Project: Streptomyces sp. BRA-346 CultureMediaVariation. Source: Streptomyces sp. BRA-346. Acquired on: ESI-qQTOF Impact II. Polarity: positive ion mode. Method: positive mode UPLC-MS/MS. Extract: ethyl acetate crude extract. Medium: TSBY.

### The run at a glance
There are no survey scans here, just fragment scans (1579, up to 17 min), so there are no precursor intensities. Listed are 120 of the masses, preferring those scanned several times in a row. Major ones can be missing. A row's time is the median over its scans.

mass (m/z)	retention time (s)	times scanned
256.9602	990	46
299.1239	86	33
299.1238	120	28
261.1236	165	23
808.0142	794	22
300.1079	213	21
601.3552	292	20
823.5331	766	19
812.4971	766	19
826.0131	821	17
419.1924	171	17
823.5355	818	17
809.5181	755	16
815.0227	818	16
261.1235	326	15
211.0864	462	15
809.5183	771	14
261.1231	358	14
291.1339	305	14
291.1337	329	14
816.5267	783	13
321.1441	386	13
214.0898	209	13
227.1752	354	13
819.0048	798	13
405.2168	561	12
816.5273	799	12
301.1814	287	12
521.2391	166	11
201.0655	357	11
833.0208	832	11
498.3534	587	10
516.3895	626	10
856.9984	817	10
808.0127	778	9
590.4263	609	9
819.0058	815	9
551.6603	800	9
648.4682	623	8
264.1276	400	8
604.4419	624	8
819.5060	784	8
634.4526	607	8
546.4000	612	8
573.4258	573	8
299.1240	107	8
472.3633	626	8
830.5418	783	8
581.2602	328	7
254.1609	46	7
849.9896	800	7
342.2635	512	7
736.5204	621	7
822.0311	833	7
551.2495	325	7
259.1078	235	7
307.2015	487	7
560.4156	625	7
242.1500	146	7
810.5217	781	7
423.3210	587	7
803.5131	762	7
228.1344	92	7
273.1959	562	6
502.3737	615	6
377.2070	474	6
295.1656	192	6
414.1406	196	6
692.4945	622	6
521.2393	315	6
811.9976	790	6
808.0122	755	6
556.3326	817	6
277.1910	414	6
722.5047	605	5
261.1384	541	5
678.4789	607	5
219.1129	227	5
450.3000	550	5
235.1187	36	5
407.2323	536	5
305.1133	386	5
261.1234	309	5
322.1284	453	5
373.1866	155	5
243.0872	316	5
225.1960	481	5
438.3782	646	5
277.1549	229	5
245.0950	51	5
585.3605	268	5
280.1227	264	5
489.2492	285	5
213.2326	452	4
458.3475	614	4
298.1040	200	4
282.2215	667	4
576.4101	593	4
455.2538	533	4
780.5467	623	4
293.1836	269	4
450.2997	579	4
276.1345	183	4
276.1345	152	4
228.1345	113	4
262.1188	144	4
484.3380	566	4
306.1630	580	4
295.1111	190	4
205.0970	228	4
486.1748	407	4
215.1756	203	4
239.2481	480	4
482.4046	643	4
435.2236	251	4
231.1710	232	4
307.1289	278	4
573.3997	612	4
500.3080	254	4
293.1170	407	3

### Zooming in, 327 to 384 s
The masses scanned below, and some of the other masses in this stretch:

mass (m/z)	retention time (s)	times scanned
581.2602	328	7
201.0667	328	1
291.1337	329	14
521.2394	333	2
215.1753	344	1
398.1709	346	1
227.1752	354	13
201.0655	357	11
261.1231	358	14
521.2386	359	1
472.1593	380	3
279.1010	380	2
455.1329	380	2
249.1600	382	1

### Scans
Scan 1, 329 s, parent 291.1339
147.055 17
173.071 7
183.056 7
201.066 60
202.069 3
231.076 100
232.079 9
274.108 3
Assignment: The ion is C15H19N2O4+.
Assigned peaks:
  147.055: C8H7N2O+ loss of C7H12O3
  173.071: C10H9N2O+ loss of C5H10O3
  201.066: C11H9N2O2+ loss of C4H10O2
  231.076: C12H11N2O3+ loss of C3H8O

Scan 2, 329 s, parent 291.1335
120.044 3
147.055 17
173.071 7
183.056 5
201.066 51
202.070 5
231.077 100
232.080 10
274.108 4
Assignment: The ion is C15H19N2O4+.
Assigned peaks:
  147.055: C8H7N2O+ loss of C7H12O3
  173.071: C10H9N2O+ loss of C5H10O3
  201.066: C11H9N2O2+ loss of C4H10O2
  231.077: C12H11N2O3+ loss of C3H8O
  274.108: C15H16NO4+ loss of NH3

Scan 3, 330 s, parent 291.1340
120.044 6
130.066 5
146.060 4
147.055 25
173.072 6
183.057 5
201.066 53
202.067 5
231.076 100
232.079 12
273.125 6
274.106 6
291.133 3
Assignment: The ion is C15H19N2O4+.
Assigned peaks:
  120.044: C7H6NO+ loss of C8H13NO3
  130.066: C9H8N+ loss of C6H11NO4
  147.055: C8H7N2O+ loss of C7H12O3
  173.072: C10H9N2O+ loss of C5H10O3
  201.066: C11H9N2O2+ loss of C4H10O2
  231.076: C12H11N2O3+ loss of C3H8O
  273.125: C15H17N2O3+ loss of H2O
  291.133: C15H19N2O4+ precursor

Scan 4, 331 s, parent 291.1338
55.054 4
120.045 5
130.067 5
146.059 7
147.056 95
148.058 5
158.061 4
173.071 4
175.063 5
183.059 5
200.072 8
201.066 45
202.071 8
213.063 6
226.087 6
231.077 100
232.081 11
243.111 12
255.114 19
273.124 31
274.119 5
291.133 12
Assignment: The ion is C15H19N2O4+.
Assigned peaks:
  120.045: C7H6NO+ loss of C8H13NO3
  147.056: C8H7N2O+ loss of C7H12O3
  200.072: C12H10NO2+ loss of C3H9NO2
  201.066: C11H9N2O2+ loss of C4H10O2
  226.087: C14H12NO2+
  231.077: C12H11N2O3+ loss of C3H8O
  255.114: C15H15N2O2+ loss of 2 H2O
  273.124: C15H17N2O3+ loss of H2O
  291.133: C15H19N2O4+ precursor

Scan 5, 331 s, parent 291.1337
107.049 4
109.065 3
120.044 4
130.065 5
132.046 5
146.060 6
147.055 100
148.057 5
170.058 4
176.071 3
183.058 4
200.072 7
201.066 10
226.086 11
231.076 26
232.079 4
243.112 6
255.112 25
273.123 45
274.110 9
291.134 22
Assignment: The ion is C15H19N2O4+.
Assigned peaks:
  107.049: C7H7O+ loss of C8H12N2O3
  120.044: C7H6NO+ loss of C8H13NO3
  130.065: C9H8N+ loss of C6H11NO4
  146.060: C9H8NO+ loss of C6H11NO3
  147.055: C8H7N2O+ loss of C7H12O3
  201.066: C11H9N2O2+ loss of C4H10O2
  226.086: C14H12NO2+
  231.076: C12H11N2O3+ loss of C3H8O
  243.112: C14H15N2O2+ loss of CH4O2
  255.112: C15H15N2O2+ loss of 2 H2O
  273.123: C15H17N2O3+ loss of H2O
  291.134: C15H19N2O4+ precursor

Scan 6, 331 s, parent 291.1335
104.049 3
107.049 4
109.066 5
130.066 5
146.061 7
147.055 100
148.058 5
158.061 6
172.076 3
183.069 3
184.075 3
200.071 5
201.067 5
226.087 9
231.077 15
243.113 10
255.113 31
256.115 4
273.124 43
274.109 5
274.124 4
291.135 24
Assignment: The ion is C15H19N2O4+.
Assigned peaks:
  130.066: C9H8N+ loss of C6H11NO4
  147.055: C8H7N2O+ loss of C7H12O3
  158.061: C10H8NO+ loss of C5H11NO3
  200.071: C12H10NO2+ loss of C3H9NO2
  226.087: C14H12NO2+
  231.077: C12H11N2O3+ loss of C3H8O
  243.113: C14H15N2O2+ loss of CH4O2
  255.113: C15H15N2O2+ loss of 2 H2O
  273.124: C15H17N2O3+ loss of H2O
  274.109: C15H16NO4+ loss of NH3
  291.135: C15H19N2O4+ precursor

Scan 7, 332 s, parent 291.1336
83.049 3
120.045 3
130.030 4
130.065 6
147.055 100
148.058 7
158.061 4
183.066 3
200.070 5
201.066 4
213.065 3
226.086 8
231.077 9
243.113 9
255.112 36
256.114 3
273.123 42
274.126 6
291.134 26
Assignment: The ion is C15H19N2O4+.
Assigned peaks:
  130.065: C9H8N+ loss of C6H11NO4
  147.055: C8H7N2O+ loss of C7H12O3
  200.070: C12H10NO2+ loss of C3H9NO2
  226.086: C14H12NO2+
  231.077: C12H11N2O3+ loss of C3H8O
  243.113: C14H15N2O2+ loss of CH4O2
  255.112: C15H15N2O2+ loss of 2 H2O
  273.123: C15H17N2O3+ loss of H2O
  291.134: C15H19N2O4+ precursor

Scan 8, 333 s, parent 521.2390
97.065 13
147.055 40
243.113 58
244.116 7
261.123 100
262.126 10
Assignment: The ion is C28H33N4O6+.
Assigned peaks:
  97.065: C6H9O+
  147.055: C8H7N2O+
  243.113: C14H15N2O2+
  261.123: C14H17N2O3+

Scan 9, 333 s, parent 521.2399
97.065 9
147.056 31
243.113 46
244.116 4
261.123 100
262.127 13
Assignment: The ion is C28H33N4O6+.
Assigned peaks:
  97.065: C6H9O+
  147.056: C8H7N2O+
  243.113: C14H15N2O2+
  261.123: C14H17N2O3+

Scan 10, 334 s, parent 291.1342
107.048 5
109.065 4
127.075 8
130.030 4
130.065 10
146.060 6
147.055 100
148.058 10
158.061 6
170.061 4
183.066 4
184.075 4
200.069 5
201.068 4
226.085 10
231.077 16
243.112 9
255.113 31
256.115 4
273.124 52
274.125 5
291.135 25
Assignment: The ion is C15H19N2O4+.
Assigned peaks:
  107.048: C7H7O+ loss of C8H12N2O3
  109.065: C7H9O+ loss of C8H10N2O3
  127.075: C7H11O2+ loss of C8H8N2O2
  130.065: C9H8N+ loss of C6H11NO4
  146.060: C9H8NO+ loss of C6H11NO3
  147.055: C8H7N2O+ loss of C7H12O3
  158.061: C10H8NO+ loss of C5H11NO3
  170.061: C11H8NO+ loss of C4H11NO3
  183.066: C9H11O4+ loss of C6H8N2
  226.085: C14H12NO2+
  231.077: C12H11N2O3+ loss of C3H8O
  255.113: C15H15N2O2+ loss of 2 H2O
  273.124: C15H17N2O3+ loss of H2O
  291.135: C15H19N2O4+ precursor

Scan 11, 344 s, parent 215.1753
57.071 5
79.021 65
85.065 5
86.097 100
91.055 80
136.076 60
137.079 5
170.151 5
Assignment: Best ion formula, uncertain: C11H23N2O2+. Class: Carboxylic acids and derivatives.
Assigned peaks:
  85.065: C5H9O+ loss of C6H14N2O
  86.097: C5H12N+ loss of C6H11NO2
  91.055: C7H7+

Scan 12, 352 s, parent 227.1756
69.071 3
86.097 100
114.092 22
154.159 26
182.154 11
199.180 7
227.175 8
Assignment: Tentatively Cyclo(L-leucyl-leucyl), CC(C)CC1NC(=O)C(CC(C)C)NC1=O or a related isomer (C12H22N2O2, [M+H]+). Class: Carboxylic acids and derivatives.
Assigned peaks:
  86.097: C5H12N+ loss of C7H11NO2
  114.092: C6H12NO+ loss of C6H11NO
  154.159: C10H20N+ loss of C2H3NO2
  182.154: C11H20NO+ loss of CH3NO
  227.175: C12H23N2O2+ precursor

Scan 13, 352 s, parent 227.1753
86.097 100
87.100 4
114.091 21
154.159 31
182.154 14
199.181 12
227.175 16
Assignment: The ion is C12H23N2O2+. Class: Carboxylic acids and derivatives.
Assigned peaks:
  86.097: C5H12N+ loss of C7H11NO2
  114.091: C6H12NO+ loss of C6H11NO
  154.159: C10H20N+ loss of C2H3NO2
  182.154: C11H20NO+ loss of CH3NO
  199.181: C11H23N2O+ loss of CO
  227.175: C12H23N2O2+ precursor

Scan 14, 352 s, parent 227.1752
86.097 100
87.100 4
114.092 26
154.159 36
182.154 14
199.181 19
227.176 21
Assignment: The ion is C12H23N2O2+. Class: Carboxylic acids and derivatives.
Assigned peaks:
  86.097: C5H12N+ loss of C7H11NO2
  114.092: C6H12NO+ loss of C6H11NO
  154.159: C10H20N+ loss of C2H3NO2
  182.154: C11H20NO+ loss of CH3NO
  199.181: C11H23N2O+ loss of CO
  227.176: C12H23N2O2+ precursor

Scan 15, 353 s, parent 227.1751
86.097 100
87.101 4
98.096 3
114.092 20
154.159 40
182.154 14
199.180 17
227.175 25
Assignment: The ion is C12H23N2O2+. Class: Carboxylic acids and derivatives.
Assigned peaks:
  86.097: C5H12N+ loss of C7H11NO2
  114.092: C6H12NO+ loss of C6H11NO
  154.159: C10H20N+ loss of C2H3NO2
  182.154: C11H20NO+ loss of CH3NO
  199.180: C11H23N2O+ loss of CO
  227.175: C12H23N2O2+ precursor

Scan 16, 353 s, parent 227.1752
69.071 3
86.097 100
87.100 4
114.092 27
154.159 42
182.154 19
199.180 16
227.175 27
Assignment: The ion is C12H23N2O2+. Class: Carboxylic acids and derivatives.
Assigned peaks:
  86.097: C5H12N+ loss of C7H11NO2
  114.092: C6H12NO+ loss of C6H11NO
  154.159: C10H20N+ loss of C2H3NO2
  182.154: C11H20NO+ loss of CH3NO
  199.180: C11H23N2O+ loss of CO
  227.175: C12H23N2O2+ precursor

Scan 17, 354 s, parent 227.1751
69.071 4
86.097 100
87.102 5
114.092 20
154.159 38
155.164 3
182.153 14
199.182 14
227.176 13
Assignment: Tentatively Cyclo(L-leucyl-leucyl), CC(C)CC1NC(=O)C(CC(C)C)NC1=O or a related isomer (C12H22N2O2, [M+H]+). Class: Carboxylic acids and derivatives.
Assigned peaks:
  69.071: C5H9+ loss of C7H14N2O2
  86.097: C5H12N+ loss of C7H11NO2
  114.092: C6H12NO+ loss of C6H11NO
  154.159: C10H20N+ loss of C2H3NO2
  182.153: C11H20NO+ loss of CH3NO
  227.176: C12H23N2O2+ precursor

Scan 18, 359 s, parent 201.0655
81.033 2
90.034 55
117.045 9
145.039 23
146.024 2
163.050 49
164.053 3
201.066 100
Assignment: The ion is C11H9N2O2+.
Assigned peaks:
  90.034: C6H4N+ loss of C5H5NO2
  117.045: C7H5N2+ loss of C4H4O2
  145.039: C8H5N2O+ loss of C3H4O
  163.050: C8H7N2O2+ loss of C3H2
  201.066: C11H9N2O2+ precursor

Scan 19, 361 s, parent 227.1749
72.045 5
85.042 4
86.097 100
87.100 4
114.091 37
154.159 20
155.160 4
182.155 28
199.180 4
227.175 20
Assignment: Tentatively Cyclo(L-leucyl-leucyl), CC(C)CC1NC(=O)C(CC(C)C)NC1=O or a related isomer (C12H22N2O2, [M+H]+). Class: Carboxylic acids and derivatives.
Assigned peaks:
  72.045: C3H6NO+ loss of C9H17NO
  86.097: C5H12N+ loss of C7H11NO2
  114.091: C6H12NO+ loss of C6H11NO
  154.159: C10H20N+ loss of C2H3NO2
  227.175: C12H23N2O2+ precursor

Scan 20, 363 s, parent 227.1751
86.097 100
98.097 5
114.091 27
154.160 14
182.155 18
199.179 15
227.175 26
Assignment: Tentatively Cyclo(L-leucyl-leucyl), CC(C)CC1NC(=O)C(CC(C)C)NC1=O or a related isomer (C12H22N2O2, [M+H]+). Class: Carboxylic acids and derivatives.
Assigned peaks:
  86.097: C5H12N+ loss of C7H11NO2
  98.097: C6H12N+ loss of C6H11NO2
  114.091: C6H12NO+ loss of C6H11NO
  154.160: C10H20N+ loss of C2H3NO2
  182.155: C11H20NO+ loss of CH3NO
  227.175: C12H23N2O2+ precursor

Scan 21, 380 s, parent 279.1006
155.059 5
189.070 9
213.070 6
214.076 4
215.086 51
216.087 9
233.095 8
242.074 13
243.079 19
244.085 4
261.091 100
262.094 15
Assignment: C18H15O3+; most likely C18H14O3 as [M+H]+. No structure assigned.
Assigned peaks:
  189.070: C15H9+ loss of C3H6O3
  213.070: C17H9+
  215.086: C17H11+ loss of CH2O2 + H2O
  233.095: C17H13O+ loss of CH2O2
  242.074: C18H10O+•
  261.091: C18H13O2+ loss of H2O

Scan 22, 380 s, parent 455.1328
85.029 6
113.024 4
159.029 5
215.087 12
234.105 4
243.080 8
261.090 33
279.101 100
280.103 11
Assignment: C24H23O9+; most likely C24H22O9 as [M+H]+. No structure assigned. Class: Benzene and substituted derivatives.
Assigned peaks:
  85.029: C4H5O2+
  159.029: C6H7O5+
  215.087: C17H11+
  243.080: C18H11O+
  261.090: C18H13O2+ loss of C6H10O7
  279.101: C18H15O3+ loss of C6H8O6
Ranked candidates for C24H22O9 [M+H]+:
  Echoside C, O=C(O)C1OC(Oc2c(-c3ccccc3)cc(O)c(-c3ccccc3)c2O)C(O)C(O)C1O (0.08)
  O=C(O)C1OC(Oc2cc(-c3ccccc3)c(O)c(O)c2-c2ccccc2)C(O)C(O)C1O (0.04)
  other (0.88)

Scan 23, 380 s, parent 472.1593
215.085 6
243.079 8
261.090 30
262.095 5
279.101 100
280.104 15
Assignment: Comes out with scan 22, and the two masses fit one molecule, C24H22O9, as [M+H]+ there and [M+NH4]+ here. Neutral formula C24H22O9 ([M+NH4]+); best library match Echoside C, SMILES O=C(O)C1OC(Oc2c(-c3ccccc3)cc(O)c(-c3ccccc3)c2O)C(O)C(O)C1O. No standard was run, so an isomer is possible. Compound class: Benzene and substituted derivatives.
Assigned peaks:
  215.085: C17H11+
  261.090: C18H13O2+
  279.101: C18H15O3+ loss of C6H11NO6

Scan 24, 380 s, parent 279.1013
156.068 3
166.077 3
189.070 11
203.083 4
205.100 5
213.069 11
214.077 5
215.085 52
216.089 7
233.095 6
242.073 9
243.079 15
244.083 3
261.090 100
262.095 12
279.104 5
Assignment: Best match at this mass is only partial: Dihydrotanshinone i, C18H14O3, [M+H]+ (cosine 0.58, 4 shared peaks). Formula candidates: C18H15O3+, score 0.95. If C18H15O3+: assigned product ions: 261.090 C18H13O2+, 215.085 C17H11+, 189.070 C15H9+. Mass differences fit H2O to 261.090, CH2O2 + H2O to 215.085.

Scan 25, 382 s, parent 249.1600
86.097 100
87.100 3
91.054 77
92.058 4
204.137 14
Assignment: C14H21N2O2+; most likely C14H20N2O2 as [M+H]+. No structure assigned.
Assigned peaks:
  86.097: C5H12N+ loss of C9H9NO2
  91.054: C7H7+ loss of C7H14N2O2
Ranked candidates for C14H20N2O2 [M+H]+:
  2,3-dimethyl-2-[(2-phenylacetyl)amino]butanamide, CC(C)C(C)(NC(=O)Cc1ccccc1)C(N)=O (0.35)
  4-methyl-2-[(2-phenylacetyl)amino]pentanamide, CC(C)CC(NC(=O)Cc1ccccc1)C(N)=O (0.03)
  other (0.62)

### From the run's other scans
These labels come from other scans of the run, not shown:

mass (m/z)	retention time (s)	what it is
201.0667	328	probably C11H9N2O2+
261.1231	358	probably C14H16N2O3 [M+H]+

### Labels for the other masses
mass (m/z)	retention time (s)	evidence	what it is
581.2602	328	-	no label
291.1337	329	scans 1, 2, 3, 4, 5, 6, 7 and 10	C15H19N2O4+
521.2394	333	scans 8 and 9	C28H33N4O6+
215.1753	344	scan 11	tentatively C11H23N2O2+
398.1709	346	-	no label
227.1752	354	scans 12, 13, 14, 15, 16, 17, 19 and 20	tentatively Cyclo(L-leucyl-leucyl) or an isomer, C12H22N2O2 [M+H]+
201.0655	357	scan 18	C11H9N2O2+
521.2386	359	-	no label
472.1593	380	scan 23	putatively Echoside C or an isomer, C24H22O9 [M+NH4]+
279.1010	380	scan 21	probably C18H14O3 [M+H]+
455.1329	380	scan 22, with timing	probably [M+H]+ of the molecule that gives 472.1593 (putatively Echoside C or an isomer)
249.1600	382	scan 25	probably C14H20N2O2 [M+H]+

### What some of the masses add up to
- At 380 s, 2 masses probably come from one molecule, putatively Echoside C or an isomer (C24H22O9): 472.1593 [M+NH4]+ and 455.1329 [M+H]+.